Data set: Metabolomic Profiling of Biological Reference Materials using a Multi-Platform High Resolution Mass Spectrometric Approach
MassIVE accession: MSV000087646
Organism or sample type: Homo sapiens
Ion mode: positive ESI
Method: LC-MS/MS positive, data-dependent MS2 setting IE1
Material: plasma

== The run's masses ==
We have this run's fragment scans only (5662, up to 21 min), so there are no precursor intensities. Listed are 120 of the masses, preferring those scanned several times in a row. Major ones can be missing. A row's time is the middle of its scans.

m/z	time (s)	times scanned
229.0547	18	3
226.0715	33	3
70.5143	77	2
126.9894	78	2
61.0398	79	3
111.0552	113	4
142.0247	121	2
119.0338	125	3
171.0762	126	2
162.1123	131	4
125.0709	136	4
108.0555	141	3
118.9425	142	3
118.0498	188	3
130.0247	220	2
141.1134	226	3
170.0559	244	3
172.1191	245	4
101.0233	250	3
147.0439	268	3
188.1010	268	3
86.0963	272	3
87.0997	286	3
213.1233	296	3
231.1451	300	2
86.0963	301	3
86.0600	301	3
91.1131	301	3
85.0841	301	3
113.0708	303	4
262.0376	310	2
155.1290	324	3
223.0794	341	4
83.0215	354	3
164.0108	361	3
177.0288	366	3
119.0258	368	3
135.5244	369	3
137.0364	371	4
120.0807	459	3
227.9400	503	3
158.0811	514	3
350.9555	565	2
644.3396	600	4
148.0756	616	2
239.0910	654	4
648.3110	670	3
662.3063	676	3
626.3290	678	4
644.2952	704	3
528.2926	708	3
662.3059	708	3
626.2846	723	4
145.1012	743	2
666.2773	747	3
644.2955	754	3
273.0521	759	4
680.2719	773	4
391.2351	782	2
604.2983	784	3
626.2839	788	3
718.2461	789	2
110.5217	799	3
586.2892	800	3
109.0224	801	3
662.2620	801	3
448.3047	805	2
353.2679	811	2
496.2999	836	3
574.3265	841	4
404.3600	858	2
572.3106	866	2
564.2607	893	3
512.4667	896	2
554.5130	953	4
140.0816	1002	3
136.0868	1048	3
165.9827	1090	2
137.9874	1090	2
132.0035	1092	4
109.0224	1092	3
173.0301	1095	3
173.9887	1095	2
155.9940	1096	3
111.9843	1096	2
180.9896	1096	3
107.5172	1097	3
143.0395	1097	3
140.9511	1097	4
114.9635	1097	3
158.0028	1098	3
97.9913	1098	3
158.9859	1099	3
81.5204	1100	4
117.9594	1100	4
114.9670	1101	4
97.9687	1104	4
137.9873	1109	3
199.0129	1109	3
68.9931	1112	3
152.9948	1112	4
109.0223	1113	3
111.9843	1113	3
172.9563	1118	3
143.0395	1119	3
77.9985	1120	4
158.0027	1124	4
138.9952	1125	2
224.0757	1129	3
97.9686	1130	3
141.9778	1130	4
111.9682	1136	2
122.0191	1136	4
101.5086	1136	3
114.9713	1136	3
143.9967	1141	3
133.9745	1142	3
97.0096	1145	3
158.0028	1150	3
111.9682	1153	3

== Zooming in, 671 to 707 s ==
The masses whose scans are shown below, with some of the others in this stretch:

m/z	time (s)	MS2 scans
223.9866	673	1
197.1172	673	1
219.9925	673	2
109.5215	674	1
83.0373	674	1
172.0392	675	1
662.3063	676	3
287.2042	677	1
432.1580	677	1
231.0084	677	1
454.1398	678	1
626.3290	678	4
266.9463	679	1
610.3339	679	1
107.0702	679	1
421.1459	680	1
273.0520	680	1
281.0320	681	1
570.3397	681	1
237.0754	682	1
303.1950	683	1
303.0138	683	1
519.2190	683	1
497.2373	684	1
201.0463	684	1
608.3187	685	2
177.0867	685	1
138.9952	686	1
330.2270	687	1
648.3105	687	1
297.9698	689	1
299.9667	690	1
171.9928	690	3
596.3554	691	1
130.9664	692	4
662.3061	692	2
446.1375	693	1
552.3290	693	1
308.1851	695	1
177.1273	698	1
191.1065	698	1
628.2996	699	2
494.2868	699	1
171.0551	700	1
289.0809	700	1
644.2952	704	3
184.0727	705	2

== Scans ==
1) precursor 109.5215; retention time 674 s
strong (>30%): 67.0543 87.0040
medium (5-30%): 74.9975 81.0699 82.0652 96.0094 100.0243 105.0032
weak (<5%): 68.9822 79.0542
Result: No confident match or formula.

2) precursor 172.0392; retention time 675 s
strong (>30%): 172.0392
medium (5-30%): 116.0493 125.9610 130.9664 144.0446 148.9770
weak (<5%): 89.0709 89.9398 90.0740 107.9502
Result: The ion is C10H6NO2+. Another ion of the same compound would help confirm this.

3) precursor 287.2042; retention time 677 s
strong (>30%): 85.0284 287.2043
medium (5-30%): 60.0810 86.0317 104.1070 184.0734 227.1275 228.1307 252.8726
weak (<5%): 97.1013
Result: The ion is C15H28NO4+. (p = 0.97) Likely class: Fatty Acyls. What was isolated is the M+1 isotope of that ion.

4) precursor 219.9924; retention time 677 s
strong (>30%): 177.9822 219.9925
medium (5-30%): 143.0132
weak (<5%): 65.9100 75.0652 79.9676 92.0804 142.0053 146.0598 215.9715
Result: Ion C8H8Cl2NO2+, likely [M+H]+ of C8H7Cl2NO2; structure open. (p = 0.98).
Candidates for C8H7Cl2NO2 [M+H]+, with the chance of each:
  0.46 N-(3,5-dichloro-4-hydroxyphenyl)acetamide, CC(=O)Nc1cc(Cl)c(O)c(Cl)c1
  0.03 N-(2,5-dichloro-4-hydroxyphenyl)acetamide, CC(=O)Nc1cc(Cl)c(O)cc1Cl
  0.51 none of these
Annotated peaks:
  m/z 142.0053 C6H5ClNO+ (loss of C2H3ClO)
  m/z 143.0132 C6H6ClNO+•
  m/z 177.9822 C6H6Cl2NO+ (loss of C2H2O)
  m/z 219.9925 C8H8Cl2NO2+ (precursor)

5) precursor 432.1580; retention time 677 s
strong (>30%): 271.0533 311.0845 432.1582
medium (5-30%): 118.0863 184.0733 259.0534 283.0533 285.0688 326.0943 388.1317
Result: Ion C21H26N3O5S+, likely [M+H]+ of C21H25N3O5S; structure open. (p = 0.86).
Annotated peaks:
  m/z 118.0863 C5H12NO2+
  m/z 259.0534 C13H11N2O2S+
  m/z 271.0533 C14H11N2O2S+
  m/z 283.0533 C15H11N2O2S+
  m/z 285.0688 C15H13N2O2S+
  m/z 311.0845 C17H15N2O2S+
  m/z 326.0943 C17H16N3O2S+
  m/z 388.1317 C19H22N3O4S+ (loss of C2H4O)
  m/z 432.1582 C21H26N3O5S+ (precursor)

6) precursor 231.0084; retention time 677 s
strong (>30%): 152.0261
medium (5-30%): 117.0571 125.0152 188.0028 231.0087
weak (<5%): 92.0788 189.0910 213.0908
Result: Ion C9H9Cl2N2O+, likely [M+H]+ of C9H8Cl2N2O; structure open. (p = 0.82).
Annotated peaks:
  m/z 117.0571 C8H7N+•
  m/z 125.0152 C7H6Cl+
  m/z 152.0261 C8H7ClN+ (loss of CH2ClNO)
  m/z 188.0028 C8H8Cl2N+ (loss of HNCO)
  m/z 231.0087 C9H9Cl2N2O+ (precursor)

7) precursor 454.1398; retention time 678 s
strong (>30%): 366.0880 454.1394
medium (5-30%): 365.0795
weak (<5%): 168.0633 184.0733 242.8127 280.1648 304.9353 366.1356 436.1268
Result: Elutes with scan 5, and the two masses fit one molecule, C21H25N3O5S, as [M+H]+ there and [M+Na]+ here. So this ion is probably C21H25N3NaO5S+.
Annotated peaks:
  m/z 365.0795 C17H16N3NaO3S+•
  m/z 366.0880 C17H17N3NaO3S+ (loss of C4H8O2)
  m/z 454.1394 C21H25N3NaO5S+ (precursor)

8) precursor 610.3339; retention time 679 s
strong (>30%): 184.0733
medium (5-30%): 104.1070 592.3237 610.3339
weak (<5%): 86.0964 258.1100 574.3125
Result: Ion C28H53NO11P+, likely [M+H]+ of C28H52NO11P; structure open. (p = 0.70).
Candidates for C28H52NO11P [M+H]+, with the chance of each:
  0.10 CCCCCC(O)C=CC1OC(O)CC(O)C1CC=CCCCC(=O)OC(CO)COP(=O)([O-])OCC[N+](C)(C)C (in silico)
  0.90 none of these
Annotated peaks:
  m/z 86.0964 C5H12N+
  m/z 104.1070 C5H14NO+
  m/z 184.0733 C5H15NO4P+
  m/z 592.3237 C28H51NO10P+ (loss of H2O)
  m/z 610.3339 C28H53NO11P+ (precursor)

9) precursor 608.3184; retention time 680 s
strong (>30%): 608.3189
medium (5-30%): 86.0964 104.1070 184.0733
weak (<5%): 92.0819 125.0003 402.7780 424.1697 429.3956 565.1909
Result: The ion is C28H51NO11P+. Another ion of the same compound would help confirm this. (p = 0.92).
Annotated peaks:
  m/z 86.0964 C5H12N+
  m/z 104.1070 C5H14NO+
  m/z 125.0003 C2H6O4P+
  m/z 184.0733 C5H15NO4P+
  m/z 608.3189 C28H51NO11P+ (precursor)

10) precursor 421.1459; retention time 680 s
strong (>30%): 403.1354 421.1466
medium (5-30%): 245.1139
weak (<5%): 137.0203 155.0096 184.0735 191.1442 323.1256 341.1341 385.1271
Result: Ion C19H26NaO9+, likely [M+Na]+ of C19H26O9; structure open. (p = 0.89).
Annotated peaks:
  m/z 137.0203 C5H6NaO3+
  m/z 245.1139 C13H18NaO3+
  m/z 403.1354 C19H24NaO8+ (loss of H2O)
  m/z 421.1466 C19H26NaO9+ (precursor)

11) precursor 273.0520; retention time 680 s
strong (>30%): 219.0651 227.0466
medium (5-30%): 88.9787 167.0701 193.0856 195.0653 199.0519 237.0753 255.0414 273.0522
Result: The ion is C12H14ClO5+. (p = 0.99).
Annotated peaks:
  m/z 88.9787 C3H2ClO+
  m/z 167.0701 C9H11O3+
  m/z 193.0856 C11H13O3+ (loss of CHClO2)
  m/z 195.0653 C10H11O4+ (loss of C2H3ClO)
  m/z 199.0519 C10H12ClO2+ (loss of C2H2O3)
  m/z 219.0651 C12H11O4+
  m/z 227.0466 C11H12ClO3+ (loss of CH2O2)
  m/z 237.0753 C12H13O5+ (loss of HCl)
  m/z 255.0414 C12H12ClO4+ (loss of H2O)
  m/z 273.0522 C12H14ClO5+ (precursor)

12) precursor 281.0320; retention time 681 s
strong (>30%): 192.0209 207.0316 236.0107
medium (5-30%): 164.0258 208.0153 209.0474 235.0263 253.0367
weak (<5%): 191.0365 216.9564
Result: The ion is C12H10ClN2O4+. (p = 1.00).
Candidates for C12H9ClN2O4 [M+H]+, with the chance of each:
  0.10 O=C1NC2(C(=O)O)CCC(=O)N2c2ccc(Cl)cc21
  0.90 none of these
Annotated peaks:
  m/z 164.0258 C9H7ClN+
  m/z 191.0365 C10H8ClN2+ (loss of C2H2O4)
  m/z 192.0209 C10H7ClNO+ (loss of C2H3NO3)
  m/z 207.0316 C10H8ClN2O+ (loss of C2H2O3)
  m/z 208.0153 C10H7ClNO2+ (loss of C2H3NO2)
  m/z 209.0474 C10H10ClN2O+ (loss of C2O3)
  m/z 235.0263 C11H8ClN2O2+ (loss of CH2O2)
  m/z 236.0107 C11H7ClNO3+ (loss of CH3NO)
  m/z 253.0367 C11H10ClN2O3+ (loss of CO)

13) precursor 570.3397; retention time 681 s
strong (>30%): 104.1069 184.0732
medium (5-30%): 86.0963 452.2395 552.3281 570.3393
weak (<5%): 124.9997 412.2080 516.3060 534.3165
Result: A weak lead: LPC 18:1;O3, C26H52NO10P, [M+H]+. (p = 0.95).
Annotated peaks:
  m/z 86.0963 C5H12N+
  m/z 104.1069 C5H14NO+
  m/z 184.0732 C5H15NO4P+
  m/z 452.2395 C20H39NO8P+
  m/z 552.3281 C26H51NO9P+ (loss of H2O)
  m/z 570.3393 C26H53NO10P+ (precursor)

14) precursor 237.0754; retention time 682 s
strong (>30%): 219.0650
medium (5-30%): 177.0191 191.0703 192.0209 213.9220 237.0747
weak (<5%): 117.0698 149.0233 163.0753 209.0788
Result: The ion is C12H13O5+. (p = 0.99).
Annotated peaks:
  m/z 117.0698 C9H9+
  m/z 177.0191 C9H5O4+ (loss of C3H8O)
  m/z 191.0703 C11H11O3+ (loss of CH2O2)
  m/z 219.0650 C12H11O4+ (loss of H2O)
  m/z 237.0747 C12H13O5+ (precursor)

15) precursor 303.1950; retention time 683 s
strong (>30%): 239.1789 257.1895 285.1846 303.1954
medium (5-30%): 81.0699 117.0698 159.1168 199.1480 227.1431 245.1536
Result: The ion is C19H27O3+. (p = 1.00).
Annotated peaks:
  m/z 81.0699 C6H9+
  m/z 117.0698 C9H9+
  m/z 159.1168 C12H15+
  m/z 199.1480 C15H19+
  m/z 227.1431 C16H19O+ (loss of C3H8O2)
  m/z 239.1789 C18H23+ (loss of CH2O2 + H2O)
  m/z 245.1536 C16H21O2+ (loss of C3H6O)
  m/z 257.1895 C18H25O+ (loss of CH2O2)
  m/z 285.1846 C19H25O2+ (loss of H2O)
  m/z 303.1954 C19H27O3+ (precursor)

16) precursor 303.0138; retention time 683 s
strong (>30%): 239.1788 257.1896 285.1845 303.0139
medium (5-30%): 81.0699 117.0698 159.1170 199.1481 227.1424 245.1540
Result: The ion is C12H9ClN2NaO4+. Another ion of the same compound would help confirm this. Much of the strong signal is not assigned to this ion.

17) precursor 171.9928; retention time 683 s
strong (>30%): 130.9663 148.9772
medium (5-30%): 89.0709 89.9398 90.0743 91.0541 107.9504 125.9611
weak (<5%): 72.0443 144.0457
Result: Reads as inorganic or metal-containing ion. (p = 0.80)

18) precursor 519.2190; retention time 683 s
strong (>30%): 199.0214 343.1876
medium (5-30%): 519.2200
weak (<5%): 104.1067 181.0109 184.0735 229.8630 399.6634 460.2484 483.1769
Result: Ion C25H36NaO10+, likely [M+Na]+ of C25H36O10; structure open. (p = 0.91).
Annotated peaks:
  m/z 199.0214 C6H8NaO6+
  m/z 343.1876 C19H28NaO4+
  m/z 519.2200 C25H36NaO10+ (precursor)

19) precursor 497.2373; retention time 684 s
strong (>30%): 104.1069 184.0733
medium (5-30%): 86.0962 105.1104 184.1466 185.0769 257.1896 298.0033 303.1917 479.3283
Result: Comes out with scan 18, and together they fit one molecule, C25H36O10, as [M+Na]+ there and [M+H]+ here. From this scan alone: Small ions: 104.1069 C5H14NO+, 86.0962 C5H12N+.

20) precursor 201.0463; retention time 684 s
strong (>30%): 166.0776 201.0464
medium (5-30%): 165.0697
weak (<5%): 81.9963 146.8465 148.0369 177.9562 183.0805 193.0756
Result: The ion is C13H10Cl+. (p = 1.00). Likely class: Benzene and substituted derivatives.
Annotated peaks:
  m/z 165.0697 C13H9+ (loss of HCl)
  m/z 166.0776 C13H10+•
  m/z 201.0464 C13H10Cl+ (precursor)

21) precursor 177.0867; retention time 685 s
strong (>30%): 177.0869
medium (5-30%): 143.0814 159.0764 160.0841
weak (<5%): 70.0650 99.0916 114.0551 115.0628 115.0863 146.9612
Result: The ion is C6H13N2O4+. (p = 0.94).
Annotated peaks:
  m/z 99.0916 C5H11N2+ (loss of CH2O4)
  m/z 114.0551 C5H8NO2+ (loss of CH5NO2)
  m/z 115.0863 C5H11N2O+ (loss of CH2O3)
  m/z 159.0764 C6H11N2O3+ (loss of H2O)
  m/z 177.0869 C6H13N2O4+ (precursor)

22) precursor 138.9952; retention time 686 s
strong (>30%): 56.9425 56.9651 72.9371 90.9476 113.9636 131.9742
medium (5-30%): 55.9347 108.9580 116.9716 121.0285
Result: Reads as inorganic or metal-containing ion. (p = 0.80)

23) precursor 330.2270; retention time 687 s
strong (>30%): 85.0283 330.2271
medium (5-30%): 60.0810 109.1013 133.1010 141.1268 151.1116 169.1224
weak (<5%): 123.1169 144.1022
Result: Level 3: CAR 10:1;O | C17H31NO5 | [M+H]+.
Annotated peaks:
  m/z 60.0810 C3H10N+
  m/z 85.0283 C4H5O2+
  m/z 109.1013 C8H13+
  m/z 123.1169 C9H15+
  m/z 133.1010 C10H13+
  m/z 141.1268 C9H17O+
  m/z 144.1022 C7H14NO2+
  m/z 151.1116 C10H15O+
  m/z 169.1224 C10H17O2+
  m/z 330.2271 C17H32NO5+ (precursor)

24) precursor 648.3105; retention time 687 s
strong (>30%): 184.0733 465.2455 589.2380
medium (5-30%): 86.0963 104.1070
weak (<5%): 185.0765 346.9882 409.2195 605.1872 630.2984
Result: Ion C28H52NNaO12P+, likely [M+Na]+ of C28H52NO12P; structure open. (p = 0.83).
Annotated peaks:
  m/z 86.0963 C5H12N+
  m/z 104.1070 C5H14NO+
  m/z 409.2195 C20H34NaO7+
  m/z 589.2380 C25H43NaO12P+ (loss of C3H9N)

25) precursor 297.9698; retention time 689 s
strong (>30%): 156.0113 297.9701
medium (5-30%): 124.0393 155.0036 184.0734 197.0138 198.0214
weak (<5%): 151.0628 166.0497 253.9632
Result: Ranked ion formulas (unconfirmed): C9H10Cl2NO4S+ 0.45.

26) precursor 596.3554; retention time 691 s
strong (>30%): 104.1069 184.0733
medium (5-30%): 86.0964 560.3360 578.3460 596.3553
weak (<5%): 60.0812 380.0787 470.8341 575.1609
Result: Probably PC 20:1;O2, C28H54NO10P, as [M+H]+. (p = 0.79).
Annotated peaks:
  m/z 86.0964 C5H12N+
  m/z 104.1069 C5H14NO+
  m/z 184.0733 C5H15NO4P+
  m/z 560.3360 C28H51NO8P+ (loss of 2 H2O)
  m/z 578.3460 C28H53NO9P+ (loss of H2O)
  m/z 596.3553 C28H55NO10P+ (precursor)

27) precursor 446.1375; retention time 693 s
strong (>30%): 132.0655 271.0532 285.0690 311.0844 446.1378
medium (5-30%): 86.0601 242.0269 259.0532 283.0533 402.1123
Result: Ion formula probably C21H24N3O6S+. (p = 0.51).
Annotated peaks:
  m/z 86.0601 C4H8NO+
  m/z 132.0655 C5H10NO3+
  m/z 242.0269 C13H8NO2S+
  m/z 259.0532 C13H11N2O2S+
  m/z 271.0532 C14H11N2O2S+
  m/z 283.0533 C15H11N2O2S+
  m/z 285.0690 C15H13N2O2S+
  m/z 311.0844 C17H15N2O2S+
  m/z 402.1123 C19H20N3O5S+ (loss of C2H4O)
  m/z 446.1378 C21H24N3O6S+ (precursor)

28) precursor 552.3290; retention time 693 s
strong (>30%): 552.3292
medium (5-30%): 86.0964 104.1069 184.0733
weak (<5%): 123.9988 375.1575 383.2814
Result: A weak lead: LPC 18:2;O2, C26H50NO9P, [M+H]+. (p = 0.88).
Annotated peaks:
  m/z 86.0964 C5H12N+
  m/z 104.1069 C5H14NO+
  m/z 184.0733 C5H15NO4P+
  m/z 552.3292 C26H51NO9P+ (precursor)

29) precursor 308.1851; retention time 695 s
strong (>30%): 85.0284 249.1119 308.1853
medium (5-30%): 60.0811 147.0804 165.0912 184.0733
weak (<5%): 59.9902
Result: The ion is C17H26NO4+. (p = 1.00).
Annotated peaks:
  m/z 60.0811 C3H10N+
  m/z 85.0284 C4H5O2+
  m/z 147.0804 C10H11O+
  m/z 165.0912 C10H13O2+
  m/z 249.1119 C14H17O4+ (loss of C3H9N)
  m/z 308.1853 C17H26NO4+ (precursor)

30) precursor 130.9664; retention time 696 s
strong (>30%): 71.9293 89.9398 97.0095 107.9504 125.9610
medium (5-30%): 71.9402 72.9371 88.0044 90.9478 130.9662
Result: Reads as inorganic or metal-containing ion. (p = 0.80)

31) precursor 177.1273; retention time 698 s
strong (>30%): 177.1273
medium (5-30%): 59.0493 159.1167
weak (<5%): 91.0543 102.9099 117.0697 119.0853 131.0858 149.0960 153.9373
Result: The ion is C12H17O+. (p = 1.00).
Annotated peaks:
  m/z 59.0493 C3H7O+
  m/z 91.0543 C7H7+ (loss of C5H10O)
  m/z 117.0697 C9H9+ (loss of C3H8O)
  m/z 119.0853 C9H11+ (loss of C3H6O)
  m/z 131.0858 C10H11+ (loss of C2H6O)
  m/z 149.0960 C10H13O+ (loss of C2H4)
  m/z 159.1167 C12H15+ (loss of H2O)
  m/z 177.1273 C12H17O+ (precursor)

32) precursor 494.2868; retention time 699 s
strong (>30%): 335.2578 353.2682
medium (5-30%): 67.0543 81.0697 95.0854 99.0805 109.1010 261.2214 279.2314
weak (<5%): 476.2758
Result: The ion is C23H45NO8P+. (p = 0.99). Likely class: Glycerophospholipids.
Annotated peaks:
  m/z 67.0543 C5H7+
  m/z 81.0697 C6H9+
  m/z 95.0854 C7H11+
  m/z 99.0805 C6H11O+
  m/z 109.1010 C8H13+
  m/z 261.2214 C18H29O+
  m/z 279.2314 C18H31O2+
  m/z 335.2578 C21H35O3+
  m/z 353.2682 C21H37O4+
  m/z 476.2758 C23H43NO7P+ (loss of H2O)

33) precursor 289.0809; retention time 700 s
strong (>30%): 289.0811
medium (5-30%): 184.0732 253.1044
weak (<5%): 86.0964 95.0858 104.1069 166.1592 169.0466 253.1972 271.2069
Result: Mass differences fit HCl to 253.1044. Small ions: 104.1069 C5H14NO+, 95.0858 C7H11+, 86.0964 C5H12N+.

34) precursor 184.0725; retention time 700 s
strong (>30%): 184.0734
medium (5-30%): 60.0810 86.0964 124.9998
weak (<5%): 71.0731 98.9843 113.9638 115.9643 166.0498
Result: The ion is C5H15NO4P+. (p = 1.00).
Annotated peaks:
  m/z 60.0810 C3H10N+
  m/z 86.0964 C5H12N+ (loss of H3PO4)
  m/z 98.9843 H4O4P+ (loss of C5H11N)
  m/z 124.9998 C2H6O4P+ (loss of C3H9N)
  m/z 184.0734 C5H15NO4P+ (precursor)

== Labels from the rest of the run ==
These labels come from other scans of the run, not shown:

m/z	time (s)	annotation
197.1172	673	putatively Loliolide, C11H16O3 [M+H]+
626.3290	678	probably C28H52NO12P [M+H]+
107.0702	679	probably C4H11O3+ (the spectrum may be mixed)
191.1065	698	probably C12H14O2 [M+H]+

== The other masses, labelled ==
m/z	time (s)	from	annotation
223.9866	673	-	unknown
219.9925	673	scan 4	probably C8H7Cl2NO2 [M+H]+
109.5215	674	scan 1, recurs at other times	unknown (perhaps background, or a peak's tail)
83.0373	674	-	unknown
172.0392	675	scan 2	probably C10H6NO2+
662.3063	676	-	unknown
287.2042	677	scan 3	perhaps an isotope peak of C15H28NO4+
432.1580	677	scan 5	probably C21H25N3O5S [M+H]+
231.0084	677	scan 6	probably C9H8Cl2N2O [M+H]+
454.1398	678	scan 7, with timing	probably [M+Na]+ of the molecule that gives 432.1580 (C21H25N3O5S)
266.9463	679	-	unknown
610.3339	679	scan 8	probably C28H52NO11P [M+H]+
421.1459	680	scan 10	probably C19H26O9 [M+Na]+
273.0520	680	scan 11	C12H14ClO5+
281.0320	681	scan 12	C12H10ClN2O4+
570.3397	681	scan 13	tentatively LPC 18:1;O3, C26H52NO10P [M+H]+
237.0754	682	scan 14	C12H13O5+
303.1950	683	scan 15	C19H27O3+
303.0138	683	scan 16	probably C12H9ClN2NaO4+ (the spectrum may be mixed)
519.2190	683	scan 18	probably C25H36O10 [M+Na]+
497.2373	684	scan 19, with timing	probably [M+H]+ of the molecule that gives 519.2190 (C25H36O10)
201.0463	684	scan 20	C13H10Cl+
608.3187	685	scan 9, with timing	probably [M+H-H2O]+ of the molecule that gives 648.3105 (C28H52NO12P)
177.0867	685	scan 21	C6H13N2O4+
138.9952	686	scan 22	probably an inorganic or metal-containing ion
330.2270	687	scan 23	CAR 10:1;O, C17H31NO5 [M+H]+
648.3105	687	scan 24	probably C28H52NO12P [M+Na]+
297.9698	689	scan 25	unknown
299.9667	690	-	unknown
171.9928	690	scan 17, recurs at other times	probably an inorganic or metal-containing ion (perhaps background, or a peak's tail)
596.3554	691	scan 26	likely PC 20:1;O2, C28H54NO10P [M+H]+
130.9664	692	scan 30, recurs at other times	probably an inorganic or metal-containing ion (perhaps background, or a peak's tail)
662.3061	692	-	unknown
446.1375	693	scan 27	tentatively C21H24N3O6S+
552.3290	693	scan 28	tentatively LPC 18:2;O2, C26H50NO9P [M+H]+
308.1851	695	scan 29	C17H26NO4+
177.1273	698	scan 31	C12H17O+
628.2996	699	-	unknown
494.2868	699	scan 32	C23H45NO8P+
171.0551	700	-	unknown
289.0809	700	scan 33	unknown
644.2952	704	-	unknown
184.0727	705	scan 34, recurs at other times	C5H15NO4P+ (perhaps background, or a peak's tail)

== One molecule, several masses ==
- At 677 s, 2 masses probably come from one molecule, C21H25N3O5S: 432.1580 [M+H]+ and 454.1398 [M+Na]+.
- At 683 s, 2 masses probably come from one molecule, C25H36O10: 519.2190 [M+Na]+ and 497.2373 [M+H]+.
- At 687 s, 2 masses probably come from one molecule, C28H52NO12P: 648.3105 [M+Na]+ and 608.3187 [M+H-H2O]+.